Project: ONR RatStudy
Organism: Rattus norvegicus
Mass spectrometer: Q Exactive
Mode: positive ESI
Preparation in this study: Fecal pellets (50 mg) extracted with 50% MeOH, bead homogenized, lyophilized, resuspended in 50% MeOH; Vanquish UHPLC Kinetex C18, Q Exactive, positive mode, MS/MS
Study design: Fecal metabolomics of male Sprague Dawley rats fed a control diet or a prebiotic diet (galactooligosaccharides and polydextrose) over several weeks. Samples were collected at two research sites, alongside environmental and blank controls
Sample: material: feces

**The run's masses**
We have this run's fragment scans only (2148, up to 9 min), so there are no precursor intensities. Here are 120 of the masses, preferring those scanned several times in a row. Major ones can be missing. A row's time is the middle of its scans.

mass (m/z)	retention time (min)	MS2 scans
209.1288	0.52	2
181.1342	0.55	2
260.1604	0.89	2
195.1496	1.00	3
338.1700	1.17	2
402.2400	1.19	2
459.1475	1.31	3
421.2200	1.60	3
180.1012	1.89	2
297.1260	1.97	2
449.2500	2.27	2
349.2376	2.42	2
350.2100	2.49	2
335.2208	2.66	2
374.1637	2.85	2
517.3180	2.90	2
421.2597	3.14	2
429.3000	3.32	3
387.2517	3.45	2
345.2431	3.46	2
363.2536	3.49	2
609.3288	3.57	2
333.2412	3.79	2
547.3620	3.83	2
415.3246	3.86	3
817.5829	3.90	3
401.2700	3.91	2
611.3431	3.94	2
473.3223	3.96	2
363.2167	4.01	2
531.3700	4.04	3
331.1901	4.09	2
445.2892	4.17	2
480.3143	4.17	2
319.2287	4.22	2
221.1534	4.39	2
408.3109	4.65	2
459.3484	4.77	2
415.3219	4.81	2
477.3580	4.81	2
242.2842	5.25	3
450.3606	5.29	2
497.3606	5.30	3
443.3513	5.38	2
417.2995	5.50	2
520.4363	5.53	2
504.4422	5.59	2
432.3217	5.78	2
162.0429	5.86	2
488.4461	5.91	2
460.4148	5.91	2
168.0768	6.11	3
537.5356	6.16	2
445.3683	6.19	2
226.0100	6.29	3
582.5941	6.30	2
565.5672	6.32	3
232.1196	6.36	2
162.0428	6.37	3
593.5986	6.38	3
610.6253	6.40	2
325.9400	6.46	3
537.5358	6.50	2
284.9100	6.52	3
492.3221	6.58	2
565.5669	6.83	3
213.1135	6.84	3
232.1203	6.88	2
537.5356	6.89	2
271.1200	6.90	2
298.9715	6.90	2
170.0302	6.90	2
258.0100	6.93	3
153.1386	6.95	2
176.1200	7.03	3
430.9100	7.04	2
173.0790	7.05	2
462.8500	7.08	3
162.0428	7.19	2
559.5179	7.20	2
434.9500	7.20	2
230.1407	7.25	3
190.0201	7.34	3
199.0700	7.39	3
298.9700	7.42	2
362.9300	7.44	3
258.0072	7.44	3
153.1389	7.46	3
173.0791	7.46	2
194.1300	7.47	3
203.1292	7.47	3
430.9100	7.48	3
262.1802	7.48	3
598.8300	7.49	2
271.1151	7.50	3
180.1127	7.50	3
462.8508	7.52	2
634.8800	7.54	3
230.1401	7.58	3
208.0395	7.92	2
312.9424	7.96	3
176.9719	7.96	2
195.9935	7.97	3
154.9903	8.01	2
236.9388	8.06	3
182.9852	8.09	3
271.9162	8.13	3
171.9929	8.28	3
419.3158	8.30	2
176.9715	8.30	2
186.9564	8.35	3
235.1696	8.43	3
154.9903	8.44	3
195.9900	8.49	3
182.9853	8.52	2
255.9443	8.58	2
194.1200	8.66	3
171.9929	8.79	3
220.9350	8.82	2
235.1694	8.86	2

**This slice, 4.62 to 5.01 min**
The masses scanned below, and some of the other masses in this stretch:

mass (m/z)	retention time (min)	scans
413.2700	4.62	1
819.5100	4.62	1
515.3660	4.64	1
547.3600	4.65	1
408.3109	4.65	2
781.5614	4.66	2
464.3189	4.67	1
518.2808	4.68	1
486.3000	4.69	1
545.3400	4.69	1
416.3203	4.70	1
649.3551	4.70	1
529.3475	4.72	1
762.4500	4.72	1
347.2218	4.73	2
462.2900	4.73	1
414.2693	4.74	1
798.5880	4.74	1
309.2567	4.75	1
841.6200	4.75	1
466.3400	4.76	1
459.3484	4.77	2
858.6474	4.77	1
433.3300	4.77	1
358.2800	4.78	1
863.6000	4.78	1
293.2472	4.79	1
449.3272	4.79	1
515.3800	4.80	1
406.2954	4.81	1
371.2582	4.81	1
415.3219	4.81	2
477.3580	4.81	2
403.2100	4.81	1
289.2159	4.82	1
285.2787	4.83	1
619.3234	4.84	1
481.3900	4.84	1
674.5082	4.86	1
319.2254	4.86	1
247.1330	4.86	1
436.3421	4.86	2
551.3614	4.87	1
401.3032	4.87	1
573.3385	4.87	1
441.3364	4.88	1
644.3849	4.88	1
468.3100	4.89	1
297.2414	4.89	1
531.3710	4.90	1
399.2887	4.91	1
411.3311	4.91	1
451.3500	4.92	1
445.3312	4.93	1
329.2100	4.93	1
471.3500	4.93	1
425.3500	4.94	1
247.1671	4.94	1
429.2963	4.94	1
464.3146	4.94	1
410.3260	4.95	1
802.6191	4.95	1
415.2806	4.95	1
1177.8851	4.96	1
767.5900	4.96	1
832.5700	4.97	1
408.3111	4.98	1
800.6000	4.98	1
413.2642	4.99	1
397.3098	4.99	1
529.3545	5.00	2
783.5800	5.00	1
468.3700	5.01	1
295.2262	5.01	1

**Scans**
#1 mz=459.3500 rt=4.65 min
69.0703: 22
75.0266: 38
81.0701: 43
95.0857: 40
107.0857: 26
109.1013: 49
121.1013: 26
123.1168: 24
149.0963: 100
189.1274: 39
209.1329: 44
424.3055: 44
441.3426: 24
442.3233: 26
Ion formula probably C29H47O4+. A better scan would help confirm this.
Fragment ions:
69.0703 = C5H9+
81.0701 = C6H9+
95.0857 = C7H11+
107.0857 = C8H11+
109.1013 = C8H13+
121.1013 = C9H13+
123.1168 = C9H15+
149.0963 = C10H13O+
189.1274 = C13H17O+
209.1329 = C16H17+

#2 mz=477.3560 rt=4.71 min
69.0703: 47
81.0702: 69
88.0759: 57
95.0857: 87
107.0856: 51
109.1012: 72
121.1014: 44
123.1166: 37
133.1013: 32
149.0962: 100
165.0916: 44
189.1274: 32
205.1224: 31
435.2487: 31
Likely formula C29H48O5 ([M+H]+, ion C29H49O5+).
Chance of each structure for C29H48O5 [M+H]+:
CC1=C(C)C(=O)C(CCC(C)(O)CCCC(C)CCCC(C)CCCC(C)C(=O)O)=C(C)C1=O (0.12)
Cc1c(C)c2c(c(C)c1O)CCC(C)(CCCC(C)CCCC(C)(O)CCCC(C)C(=O)O)O2 (in silico) (0.09)
Cc1c(C)c2c(c(C)c1O)C=CC(C)(CCCC(CO)CCCC(CO)CCCC(C)CO)O2 (0.04)
not listed (0.75)
Fragment ions:
69.0703 = C5H9+
81.0702 = C6H9+
95.0857 = C7H11+
107.0856 = C8H11+
109.1012 = C8H13+
121.1014 = C9H13+
123.1166 = C9H15+
133.1013 = C10H13+
149.0962 = C10H13O+
165.0916 = C10H13O2+
189.1274 = C13H17O+
205.1224 = C13H17O2+

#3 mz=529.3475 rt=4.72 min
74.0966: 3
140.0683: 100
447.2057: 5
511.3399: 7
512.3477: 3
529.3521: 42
Ion formula probably C30H50NaO6+. A better scan would help confirm this. Some main peaks are unassigned, so the spectrum may be mixed.

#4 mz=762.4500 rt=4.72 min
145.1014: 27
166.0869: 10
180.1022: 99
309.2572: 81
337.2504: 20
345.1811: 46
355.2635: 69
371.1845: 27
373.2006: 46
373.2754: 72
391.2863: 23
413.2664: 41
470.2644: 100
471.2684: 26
Low-mass fragments fit 145.1014 C11H13+.

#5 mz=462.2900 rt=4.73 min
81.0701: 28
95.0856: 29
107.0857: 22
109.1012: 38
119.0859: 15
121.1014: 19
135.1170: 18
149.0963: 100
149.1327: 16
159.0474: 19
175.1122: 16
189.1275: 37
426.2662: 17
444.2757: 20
Tentative formulas, best first: C23H44NO6S+, score 0.52. Top candidate: [M+H]+ of C23H43NO6S. Under C23H44NO6S+: assigned ions: 444.2757 C23H42NO5S+, 426.2662 C23H40NO4S+, 189.1275 C13H17O+, 175.1122 C12H15O+, 159.0474 C7H11O2S+, 149.1327 C11H17+, 149.0963 C10H13O+, 135.1170 C10H15+, 121.1014 C9H13+, 119.0859 C9H11+, 109.1012 C8H13+, 107.0857 C8H11+, 95.0856 C7H11+, 81.0701 C6H9+.

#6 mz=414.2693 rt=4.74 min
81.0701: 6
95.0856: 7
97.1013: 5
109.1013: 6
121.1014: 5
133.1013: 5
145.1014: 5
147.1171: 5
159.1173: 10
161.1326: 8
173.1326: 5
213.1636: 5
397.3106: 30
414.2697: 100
Low-mass fragments fit 173.1326 C13H17+, 161.1326 C12H17+, 159.1173 C12H15+, 147.1171 C11H15+, 145.1014 C11H13+, 133.1013 C10H13+, 121.1014 C9H13+, 109.1013 C8H13+, 97.1013 C7H13+, 95.0856 C7H11+, 81.0701 C6H9+.

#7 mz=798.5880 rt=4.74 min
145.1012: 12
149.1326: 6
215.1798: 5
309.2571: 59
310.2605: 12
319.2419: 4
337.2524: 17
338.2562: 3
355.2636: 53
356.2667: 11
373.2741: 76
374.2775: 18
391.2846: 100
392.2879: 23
[2M+NH4]+ of C24H38O4; probably 12-Ketolithocholic acid, CC(CCC(=O)O)C1CCC2C3CCC4CC(O)CCC4(C)C3CC(=O)C12C or a near isomer. Likely class: Steroids and steroid derivatives. Another ion of the same compound would help confirm this.
Fragment ions:
145.1012 = C11H13+
149.1326 = C11H17+
215.1798 = C16H23+
309.2571 = C23H33+
337.2524 = C24H33O+
355.2636 = C24H35O2+
373.2741 = C24H37O3+
391.2846 = C24H39O4+

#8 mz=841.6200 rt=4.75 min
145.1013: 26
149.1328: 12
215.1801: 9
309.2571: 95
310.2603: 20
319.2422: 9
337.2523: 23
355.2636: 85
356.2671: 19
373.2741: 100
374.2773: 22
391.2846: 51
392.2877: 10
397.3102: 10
Low-mass fragments fit 149.1328 C11H17+, 145.1013 C11H13+.

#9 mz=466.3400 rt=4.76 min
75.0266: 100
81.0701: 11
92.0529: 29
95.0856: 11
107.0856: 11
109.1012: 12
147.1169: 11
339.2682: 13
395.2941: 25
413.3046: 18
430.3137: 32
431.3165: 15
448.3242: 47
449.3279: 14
Low-mass fragments fit 147.1169 C11H15+, 109.1012 C8H13+, 107.0856 C8H11+, 95.0856 C7H11+, 81.0701 C6H9+.

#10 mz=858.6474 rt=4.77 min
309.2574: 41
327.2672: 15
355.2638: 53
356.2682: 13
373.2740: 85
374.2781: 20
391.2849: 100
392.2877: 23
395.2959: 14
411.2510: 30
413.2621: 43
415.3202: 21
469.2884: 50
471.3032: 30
No annotation.

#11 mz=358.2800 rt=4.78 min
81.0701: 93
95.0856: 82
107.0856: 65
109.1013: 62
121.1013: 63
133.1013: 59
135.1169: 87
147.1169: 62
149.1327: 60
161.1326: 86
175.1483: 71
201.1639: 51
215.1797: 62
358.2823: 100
Low-mass fragments fit 149.1327 C11H17+, 147.1169 C11H15+, 135.1169 C10H15+, 133.1013 C10H13+, 121.1013 C9H13+, 109.1013 C8H13+, 107.0856 C8H11+, 95.0856 C7H11+, 81.0701 C6H9+.

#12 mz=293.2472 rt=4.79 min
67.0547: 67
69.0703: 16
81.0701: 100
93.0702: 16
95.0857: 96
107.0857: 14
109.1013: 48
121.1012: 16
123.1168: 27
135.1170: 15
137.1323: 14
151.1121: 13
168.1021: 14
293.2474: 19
Tentatively the lipid FA 18:3 methyl ester (C19H32O2, [M+H]+).
Fragment ions:
67.0547 = C5H7+
69.0703 = C5H9+
81.0701 = C6H9+
93.0702 = C7H9+
95.0857 = C7H11+
107.0857 = C8H11+
109.1013 = C8H13+
121.1012 = C9H13+
123.1168 = C9H15+
135.1170 = C10H15+
137.1323 = C10H17+
151.1121 = C10H15O+
293.2474 = precursor

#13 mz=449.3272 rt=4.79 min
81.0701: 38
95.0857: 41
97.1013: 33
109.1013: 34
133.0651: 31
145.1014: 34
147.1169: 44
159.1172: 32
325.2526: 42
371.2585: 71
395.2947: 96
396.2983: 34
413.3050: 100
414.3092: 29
Ion formula probably C27H45O5+. Likely class: Steroids and steroid derivatives.
Fragment ions:
81.0701 = C6H9+
95.0857 = C7H11+
97.1013 = C7H13+
109.1013 = C8H13+
133.0651 = C9H9O+
145.1014 = C11H13+
147.1169 = C11H15+
159.1172 = C12H15+
371.2585 = C24H35O3+
395.2947 = C27H39O2+ loss of 3 H2O
413.3050 = C27H41O3+ loss of 2 H2O

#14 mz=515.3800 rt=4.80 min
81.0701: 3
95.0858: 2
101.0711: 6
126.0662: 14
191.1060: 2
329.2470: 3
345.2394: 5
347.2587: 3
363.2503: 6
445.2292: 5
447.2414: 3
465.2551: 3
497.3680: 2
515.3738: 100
Tentative formulas, best first: C26H51N4O6+, score 0.18. Mass differences fit H2O to 497.3680. Low-mass fragments fit 101.0711 C4H9N2O+, 95.0858 C7H11+, 81.0701 C6H9+.

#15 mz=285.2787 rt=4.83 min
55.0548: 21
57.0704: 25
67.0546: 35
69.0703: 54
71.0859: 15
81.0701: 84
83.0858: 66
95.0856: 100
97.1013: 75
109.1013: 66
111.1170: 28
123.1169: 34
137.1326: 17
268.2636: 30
Composition C18H37O2+; not identified further.
Fragment ions:
55.0548 = C4H7+
57.0704 = C4H9+
67.0546 = C5H7+
69.0703 = C5H9+
71.0859 = C5H11+
81.0701 = C6H9+
83.0858 = C6H11+
95.0856 = C7H11+
97.1013 = C7H13+
109.1013 = C8H13+
111.1170 = C8H15+
123.1169 = C9H15+
137.1326 = C10H17+

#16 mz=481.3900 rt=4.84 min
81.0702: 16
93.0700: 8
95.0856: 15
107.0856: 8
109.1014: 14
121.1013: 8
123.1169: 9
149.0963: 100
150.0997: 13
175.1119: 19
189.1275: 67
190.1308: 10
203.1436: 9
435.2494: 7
Ion formula probably C29H53O5+. Another ion of the same compound would help confirm this.
Fragment ions:
81.0702 = C6H9+
93.0700 = C7H9+
95.0856 = C7H11+
107.0856 = C8H11+
109.1014 = C8H13+
121.1013 = C9H13+
123.1169 = C9H15+
149.0963 = C10H13O+
175.1119 = C12H15O+
189.1275 = C13H17O+
203.1436 = C14H19O+

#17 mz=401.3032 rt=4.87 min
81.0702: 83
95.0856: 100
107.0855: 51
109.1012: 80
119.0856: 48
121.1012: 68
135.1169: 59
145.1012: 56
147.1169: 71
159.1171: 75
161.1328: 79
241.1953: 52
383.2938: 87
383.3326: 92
Composition C26H41O3+; not identified further. Likely class: Steroids and steroid derivatives.
Chance of each structure:
Inecalcitol, CC(CC#CC(C)(C)O)C1CCC2C(=CC=C3CC(O)CC(O)C3)CCCC21C as [M+H]+ (0.11)
Dihomoavicholic acid, CC(CCCCC(=O)O)C1C(O)CC2C3C(O)CC4CC(O)CCC4(C)C3CCC21C as [M+H-2H2O]+ (0.06)
CC(CCCCC(=O)O)C1CCC2C3C(O)C(O)C4CC(O)CCC4(C)C3CCC12C as [M+H-2H2O]+ (0.05)
not listed (0.78)
Fragment ions:
81.0702 = C6H9+
95.0856 = C7H11+
107.0855 = C8H11+
109.1012 = C8H13+
119.0856 = C9H11+
121.1012 = C9H13+
135.1169 = C10H15+
145.1012 = C11H13+
147.1169 = C11H15+
159.1171 = C12H15+
161.1328 = C12H17+
241.1953 = C18H25+
383.2938 = C26H39O2+ loss of H2O

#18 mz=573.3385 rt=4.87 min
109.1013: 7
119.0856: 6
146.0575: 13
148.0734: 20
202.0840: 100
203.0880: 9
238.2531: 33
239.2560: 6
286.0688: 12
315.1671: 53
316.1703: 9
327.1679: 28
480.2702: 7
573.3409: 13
Low-mass fragments fit 119.0856 C9H11+, 109.1013 C8H13+.

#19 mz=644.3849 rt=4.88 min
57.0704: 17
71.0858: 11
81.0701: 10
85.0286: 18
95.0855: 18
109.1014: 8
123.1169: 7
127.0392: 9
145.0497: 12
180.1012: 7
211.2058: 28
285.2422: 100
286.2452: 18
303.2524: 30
Ion formula probably C29H58NO14+.
Fragment ions:
57.0704 = C4H9+
71.0858 = C5H11+
81.0701 = C6H9+
85.0286 = C4H5O2+
95.0855 = C7H11+
109.1014 = C8H13+
123.1169 = C9H15+
127.0392 = C6H7O3+
145.0497 = C6H9O4+
180.1012 = C10H14NO2+
211.2058 = C14H27O+
285.2422 = C17H33O3+
303.2524 = C17H35O4+

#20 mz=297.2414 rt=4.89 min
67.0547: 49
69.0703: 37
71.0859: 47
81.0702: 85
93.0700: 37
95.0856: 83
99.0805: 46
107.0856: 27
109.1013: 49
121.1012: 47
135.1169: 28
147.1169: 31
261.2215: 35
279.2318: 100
Tentatively the lipid FA 18:1;O2 (C18H34O4, [M+H-H2O]+).
Fragment ions:
67.0547 = C5H7+
69.0703 = C5H9+
71.0859 = C5H11+
81.0702 = C6H9+
93.0700 = C7H9+
95.0856 = C7H11+
99.0805 = C6H11O+
107.0856 = C8H11+
109.1013 = C8H13+
121.1012 = C9H13+
135.1169 = C10H15+
147.1169 = C11H15+
261.2215 = C18H29O+ loss of 2 H2O
279.2318 = C18H31O2+ loss of H2O

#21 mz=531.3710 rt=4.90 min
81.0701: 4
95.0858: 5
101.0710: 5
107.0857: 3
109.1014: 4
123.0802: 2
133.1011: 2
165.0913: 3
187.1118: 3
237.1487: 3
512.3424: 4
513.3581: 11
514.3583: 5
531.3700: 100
Tentative formulas, best first: C32H52ClN2O2+, score 0.21. Low-mass fragments fit 133.1011 C10H13+, 109.1014 C8H13+, 107.0857 C8H11+, 101.0710 C4H9N2O+, 95.0858 C7H11+, 81.0701 C6H9+.

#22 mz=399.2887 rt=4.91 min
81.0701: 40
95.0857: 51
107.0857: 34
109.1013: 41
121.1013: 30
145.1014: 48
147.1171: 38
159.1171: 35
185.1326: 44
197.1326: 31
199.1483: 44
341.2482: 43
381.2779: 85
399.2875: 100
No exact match. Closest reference: trihydroxycholestanoic acid, CC(CCCC(C)C1CCC2C3C(O)CC4CC(O)CCC4(C)C3CC(O)C12C)C(=O)O ([M+H-2H2O]+ 415.3207), shifted by -16.0313 (-CH4). That gives C26H39O3+. Treat the relationship as a lead only.
Fragment ions:
95.0857 = C7H11+
107.0857 = C8H11+
109.1013 = C8H13+
121.1013 = C9H13+
145.1014 = C11H13+
147.1171 = C11H15+
159.1171 = C12H15+
185.1326 = C14H17+
197.1326 = C15H17+
199.1483 = C15H19+
381.2779 = C26H37O2+ loss of H2O
399.2875 = precursor

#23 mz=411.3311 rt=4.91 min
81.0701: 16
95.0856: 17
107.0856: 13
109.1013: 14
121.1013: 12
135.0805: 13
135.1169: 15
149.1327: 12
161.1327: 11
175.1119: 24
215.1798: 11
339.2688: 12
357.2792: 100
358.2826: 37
Low-mass fragments fit 161.1327 C12H17+, 149.1327 C11H17+, 135.1169 C10H15+, 121.1013 C9H13+, 109.1013 C8H13+, 107.0856 C8H11+, 95.0856 C7H11+, 81.0701 C6H9+.

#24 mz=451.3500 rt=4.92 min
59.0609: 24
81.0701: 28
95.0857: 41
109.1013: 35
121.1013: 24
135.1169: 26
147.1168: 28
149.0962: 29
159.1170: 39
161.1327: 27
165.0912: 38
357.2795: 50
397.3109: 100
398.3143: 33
Ion formula probably C26H47N2O4+. Another ion of the same compound would help confirm this.
Fragment ions:
59.0609 = C2H7N2+
81.0701 = C6H9+
95.0857 = C7H11+
109.1013 = C8H13+
121.1013 = C9H13+
135.1169 = C10H15+
147.1168 = C11H15+
149.0962 = C10H13O+
159.1170 = C12H15+
161.1327 = C12H17+
165.0912 = C10H13O2+
357.2795 = C24H37O2+

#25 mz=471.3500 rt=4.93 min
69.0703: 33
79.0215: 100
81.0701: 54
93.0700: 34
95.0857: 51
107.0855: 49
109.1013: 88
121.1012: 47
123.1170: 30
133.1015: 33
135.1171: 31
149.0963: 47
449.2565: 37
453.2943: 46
Ion formula probably C30H47O4+. A better scan would help confirm this.
Chance of each structure for C30H46O4 [M+H]+:
enoxolone, CC1(C(=O)O)CCC2(C)CCC3(C)C(=CC(=O)C4C5(C)CCC(O)C(C)(C)C5CCC43C)C2C1 (0.16)
11-Keto-beta-boswellic acid, CC1CCC2(C)CCC3(C)C(=CC(=O)C4C5(C)CCC(O)C(C)(C(=O)O)C5CCC43C)C2C1C (0.05)
not listed (0.79)
Fragment ions:
69.0703 = C5H9+
81.0701 = C6H9+
93.0700 = C7H9+
95.0857 = C7H11+
107.0855 = C8H11+
109.1013 = C8H13+
121.1012 = C9H13+
123.1170 = C9H15+
133.1015 = C10H13+
135.1171 = C10H15+
149.0963 = C10H13O+

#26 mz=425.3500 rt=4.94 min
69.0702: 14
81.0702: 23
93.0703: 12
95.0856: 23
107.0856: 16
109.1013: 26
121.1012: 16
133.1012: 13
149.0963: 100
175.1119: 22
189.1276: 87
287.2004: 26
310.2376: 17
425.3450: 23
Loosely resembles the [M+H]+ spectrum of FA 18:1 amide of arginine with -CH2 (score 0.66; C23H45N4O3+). Low-mass fragments fit 133.1012 C10H13+, 121.1012 C9H13+, 109.1013 C8H13+, 107.0856 C8H11+, 95.0856 C7H11+, 93.0703 C7H9+, 81.0702 C6H9+, 69.0702 C5H9+.

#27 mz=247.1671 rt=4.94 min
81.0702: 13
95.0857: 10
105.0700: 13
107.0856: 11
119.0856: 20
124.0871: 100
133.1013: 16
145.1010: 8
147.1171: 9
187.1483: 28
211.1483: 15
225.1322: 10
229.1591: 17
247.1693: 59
Composition C16H23O2+; not identified further.
Fragment ions:
81.0702 = C6H9+
95.0857 = C7H11+
105.0700 = C8H9+
107.0856 = C8H11+
119.0856 = C9H11+
133.1013 = C10H13+
145.1010 = C11H13+
147.1171 = C11H15+
187.1483 = C14H19+ loss of C2H4O2
211.1483 = C16H19+ loss of 2 H2O
229.1591 = C16H21O+ loss of H2O
247.1693 = precursor

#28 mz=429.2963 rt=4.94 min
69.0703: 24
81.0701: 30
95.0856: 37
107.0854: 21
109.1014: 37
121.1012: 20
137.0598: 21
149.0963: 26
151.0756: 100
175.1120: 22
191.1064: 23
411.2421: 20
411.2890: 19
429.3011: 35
Ion formula probably C25H42NaO4+. A better scan would help confirm this.
Fragment ions:
69.0703 = C5H9+
81.0701 = C6H9+
95.0856 = C7H11+
107.0854 = C8H11+
109.1014 = C8H13+
121.1012 = C9H13+
137.0598 = C8H9O2+
149.0963 = C10H13O+
151.0756 = C9H11O2+
175.1120 = C12H15O+
191.1064 = C12H15O2+
411.2890 = C25H40NaO3+ loss of H2O
429.3011 = precursor

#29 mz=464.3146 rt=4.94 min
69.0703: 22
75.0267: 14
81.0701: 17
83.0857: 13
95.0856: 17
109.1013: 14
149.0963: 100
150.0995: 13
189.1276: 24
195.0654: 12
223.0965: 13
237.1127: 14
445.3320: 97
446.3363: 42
Low-mass fragments fit 109.1013 C8H13+, 95.0856 C7H11+, 83.0857 C6H11+, 81.0701 C6H9+, 69.0703 C5H9+.

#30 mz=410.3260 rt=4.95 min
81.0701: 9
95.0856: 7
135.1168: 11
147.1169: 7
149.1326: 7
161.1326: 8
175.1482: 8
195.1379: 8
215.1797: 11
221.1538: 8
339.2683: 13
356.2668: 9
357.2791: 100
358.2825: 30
Level 2: Deoxycholic acid | C24H40O4 | [M+NH4]+ | CC(CCC(=O)O)C1CCC2C3CCC4CC(O)CCC4(C)C3CC(O)C12C Ambiguous: ChenoDeoxyCholic acid (CC(CCC(=O)O)C1CCC2C3C(O)CC4CC(O)CCC4(C)C3CCC12C) fits too.
Fragment ions:
81.0701 = C6H9+
95.0856 = C7H11+
135.1168 = C10H15+
147.1169 = C11H15+
149.1326 = C11H17+
161.1326 = C12H17+
175.1482 = C13H19+
195.1379 = C12H19O2+
215.1797 = C16H23+
221.1538 = C14H21O2+
339.2683 = C24H35O+
357.2791 = C24H37O2+ loss of 2 H2O + NH3

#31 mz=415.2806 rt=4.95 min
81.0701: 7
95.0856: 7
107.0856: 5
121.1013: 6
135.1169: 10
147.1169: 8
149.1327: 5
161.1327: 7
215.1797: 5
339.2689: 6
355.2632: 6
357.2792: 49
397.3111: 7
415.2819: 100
Appears at about the same time as scan 30, and the two masses fit one molecule, C24H40O4, as [M+NH4]+ there and [M+Na]+ here. Going by this scan only: [M+Na]+ of C24H40O4; probably ChenoDeoxyCholic acid, CC(CCC(=O)O)C1CCC2C3C(O)CC4CC(O)CCC4(C)C3CCC12C or a near isomer.
Fragment ions:
81.0701 = C6H9+
95.0856 = C7H11+
107.0856 = C8H11+
121.1013 = C9H13+
135.1169 = C10H15+
147.1169 = C11H15+
149.1327 = C11H17+
161.1327 = C12H17+
215.1797 = C16H23+
339.2689 = C24H35O+
357.2792 = C24H37O2+
415.2819 = precursor

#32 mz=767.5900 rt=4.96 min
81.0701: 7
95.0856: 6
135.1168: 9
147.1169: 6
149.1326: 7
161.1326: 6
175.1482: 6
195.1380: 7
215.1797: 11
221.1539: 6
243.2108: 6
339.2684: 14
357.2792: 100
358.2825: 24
Low-mass fragments fit 161.1326 C12H17+, 149.1326 C11H17+, 147.1169 C11H15+, 135.1168 C10H15+, 95.0856 C7H11+, 81.0701 C6H9+.

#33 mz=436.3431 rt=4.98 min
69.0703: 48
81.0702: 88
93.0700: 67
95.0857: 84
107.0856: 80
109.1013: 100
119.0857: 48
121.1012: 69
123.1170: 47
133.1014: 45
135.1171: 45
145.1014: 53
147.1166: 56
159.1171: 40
Tentative formulas, best first: C26H46NO4+, score 0.83. Top candidate: [M+H]+ of C26H45NO4. Under C26H46NO4+: fragments: 159.1171 C12H15+, 147.1166 C11H15+, 145.1014 C11H13+, 135.1171 C10H15+, 133.1014 C10H13+, 123.1170 C9H15+, 121.1012 C9H13+, 119.0857 C9H11+, 109.1013 C8H13+, 107.0856 C8H11+, 95.0857 C7H11+, 93.0700 C7H9+, 81.0702 C6H9+, 69.0703 C5H9+.

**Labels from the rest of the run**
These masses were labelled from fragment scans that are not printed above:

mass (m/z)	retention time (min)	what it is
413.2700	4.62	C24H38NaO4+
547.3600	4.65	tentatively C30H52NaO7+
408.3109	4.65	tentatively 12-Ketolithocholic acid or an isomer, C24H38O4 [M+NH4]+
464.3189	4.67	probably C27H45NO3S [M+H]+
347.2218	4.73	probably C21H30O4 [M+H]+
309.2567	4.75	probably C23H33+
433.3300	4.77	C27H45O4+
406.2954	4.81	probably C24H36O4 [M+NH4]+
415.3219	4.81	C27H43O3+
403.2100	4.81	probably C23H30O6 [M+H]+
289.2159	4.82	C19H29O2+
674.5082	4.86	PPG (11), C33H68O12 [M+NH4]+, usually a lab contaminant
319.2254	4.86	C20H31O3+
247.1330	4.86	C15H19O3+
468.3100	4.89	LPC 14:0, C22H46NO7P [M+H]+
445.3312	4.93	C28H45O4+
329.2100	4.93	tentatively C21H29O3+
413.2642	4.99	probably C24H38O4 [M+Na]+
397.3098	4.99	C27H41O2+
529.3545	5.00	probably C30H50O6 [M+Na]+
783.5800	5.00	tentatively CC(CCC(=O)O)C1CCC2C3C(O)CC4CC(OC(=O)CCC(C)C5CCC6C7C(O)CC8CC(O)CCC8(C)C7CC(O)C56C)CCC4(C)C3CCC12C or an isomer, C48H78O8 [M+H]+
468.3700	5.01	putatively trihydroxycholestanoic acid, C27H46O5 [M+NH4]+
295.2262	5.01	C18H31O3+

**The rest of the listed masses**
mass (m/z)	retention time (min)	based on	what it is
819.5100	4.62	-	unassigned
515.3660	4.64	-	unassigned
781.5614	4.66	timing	probably [2M+H]+ of the molecule that gives 798.5880 (likely 12-Ketolithocholic acid or an isomer)
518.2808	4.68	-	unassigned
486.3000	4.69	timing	probably [M+Na]+ of the molecule that gives 464.3189 (C27H45NO3S)
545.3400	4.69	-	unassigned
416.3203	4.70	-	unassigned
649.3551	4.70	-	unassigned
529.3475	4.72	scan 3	tentatively C30H50NaO6+ (the spectrum may be mixed)
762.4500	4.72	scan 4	unassigned
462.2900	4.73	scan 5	unassigned
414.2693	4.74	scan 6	unassigned
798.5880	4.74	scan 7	likely 12-Ketolithocholic acid or an isomer, C24H38O4 [2M+NH4]+
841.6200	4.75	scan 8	unassigned
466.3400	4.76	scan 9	unassigned
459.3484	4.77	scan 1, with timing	probably [M+H-H2O]+ of the molecule that gives 477.3580 (C29H48O5)
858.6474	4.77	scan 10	unassigned
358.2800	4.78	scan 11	unassigned
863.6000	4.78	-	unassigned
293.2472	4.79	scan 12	tentatively FA 18:3 methyl ester, C19H32O2 [M+H]+
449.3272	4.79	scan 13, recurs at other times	tentatively C27H45O5+ (perhaps background, or a peak's tail)
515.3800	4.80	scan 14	unassigned
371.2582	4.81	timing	probably [M+H-H2O]+ of the molecule that gives 406.2954 (C24H36O4)
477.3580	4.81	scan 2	probably C29H48O5 [M+H]+
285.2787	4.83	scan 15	C18H37O2+
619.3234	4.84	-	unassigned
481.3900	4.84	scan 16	tentatively C29H53O5+
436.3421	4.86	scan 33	unassigned
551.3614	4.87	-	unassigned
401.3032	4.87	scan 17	C26H41O3+
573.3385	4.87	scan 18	unassigned
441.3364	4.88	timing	probably [M+H-2H2O]+ of the molecule that gives 477.3580 (C29H48O5)
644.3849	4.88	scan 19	tentatively C29H58NO14+
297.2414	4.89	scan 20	tentatively FA 18:1;O2, C18H34O4 [M+H-H2O]+
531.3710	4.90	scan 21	unassigned
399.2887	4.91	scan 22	C26H39O3+
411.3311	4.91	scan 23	unassigned
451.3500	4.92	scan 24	tentatively C26H47N2O4+
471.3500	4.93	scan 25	tentatively C30H47O4+
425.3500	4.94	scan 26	unassigned
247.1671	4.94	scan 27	C16H23O2+
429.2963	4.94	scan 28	tentatively C25H42NaO4+
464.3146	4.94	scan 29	unassigned
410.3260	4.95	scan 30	putatively Deoxycholic acid or an isomer, C24H40O4 [M+NH4]+
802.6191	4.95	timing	probably [2M+NH4]+ of the molecule that gives 410.3260 (putatively Deoxycholic acid or an isomer)
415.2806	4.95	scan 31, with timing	likely ChenoDeoxyCholic acid or an isomer, C24H40O4 [M+Na]+, though it may just be [M+Na]+ of the molecule that gives 410.3260 (putatively Deoxycholic acid or an isomer)
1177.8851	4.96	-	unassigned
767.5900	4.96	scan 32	unassigned
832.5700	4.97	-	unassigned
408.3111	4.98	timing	probably [M+NH4]+ of the molecule that gives 413.2642 (C24H38O4)
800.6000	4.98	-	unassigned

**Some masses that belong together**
- At 4.67 min, 2 masses probably come from one molecule, C27H45NO3S: 464.3189 [M+H]+ and 486.3000 [M+Na]+.
- At 4.74 min, 2 masses probably come from one molecule, likely 12-Ketolithocholic acid or an isomer (C24H38O4): 798.5880 [2M+NH4]+ and 781.5614 [2M+H]+.
- At 4.81 min, 2 masses probably come from one molecule, C24H36O4: 406.2954 [M+NH4]+ and 371.2582 [M+H-H2O]+.
- At 4.81 min, 3 masses probably come from one molecule, C29H48O5: 477.3580 [M+H]+, 459.3484 [M+H-H2O]+ and 441.3364 [M+H-2H2O]+.
- At 4.95 min, 2 masses probably come from one molecule, putatively Deoxycholic acid or an isomer (C24H40O4): 410.3260 [M+NH4]+ and 802.6191 [2M+NH4]+.
- At 4.99 min, 2 masses probably come from one molecule, C24H38O4: 413.2642 [M+Na]+ and 408.3111 [M+NH4]+.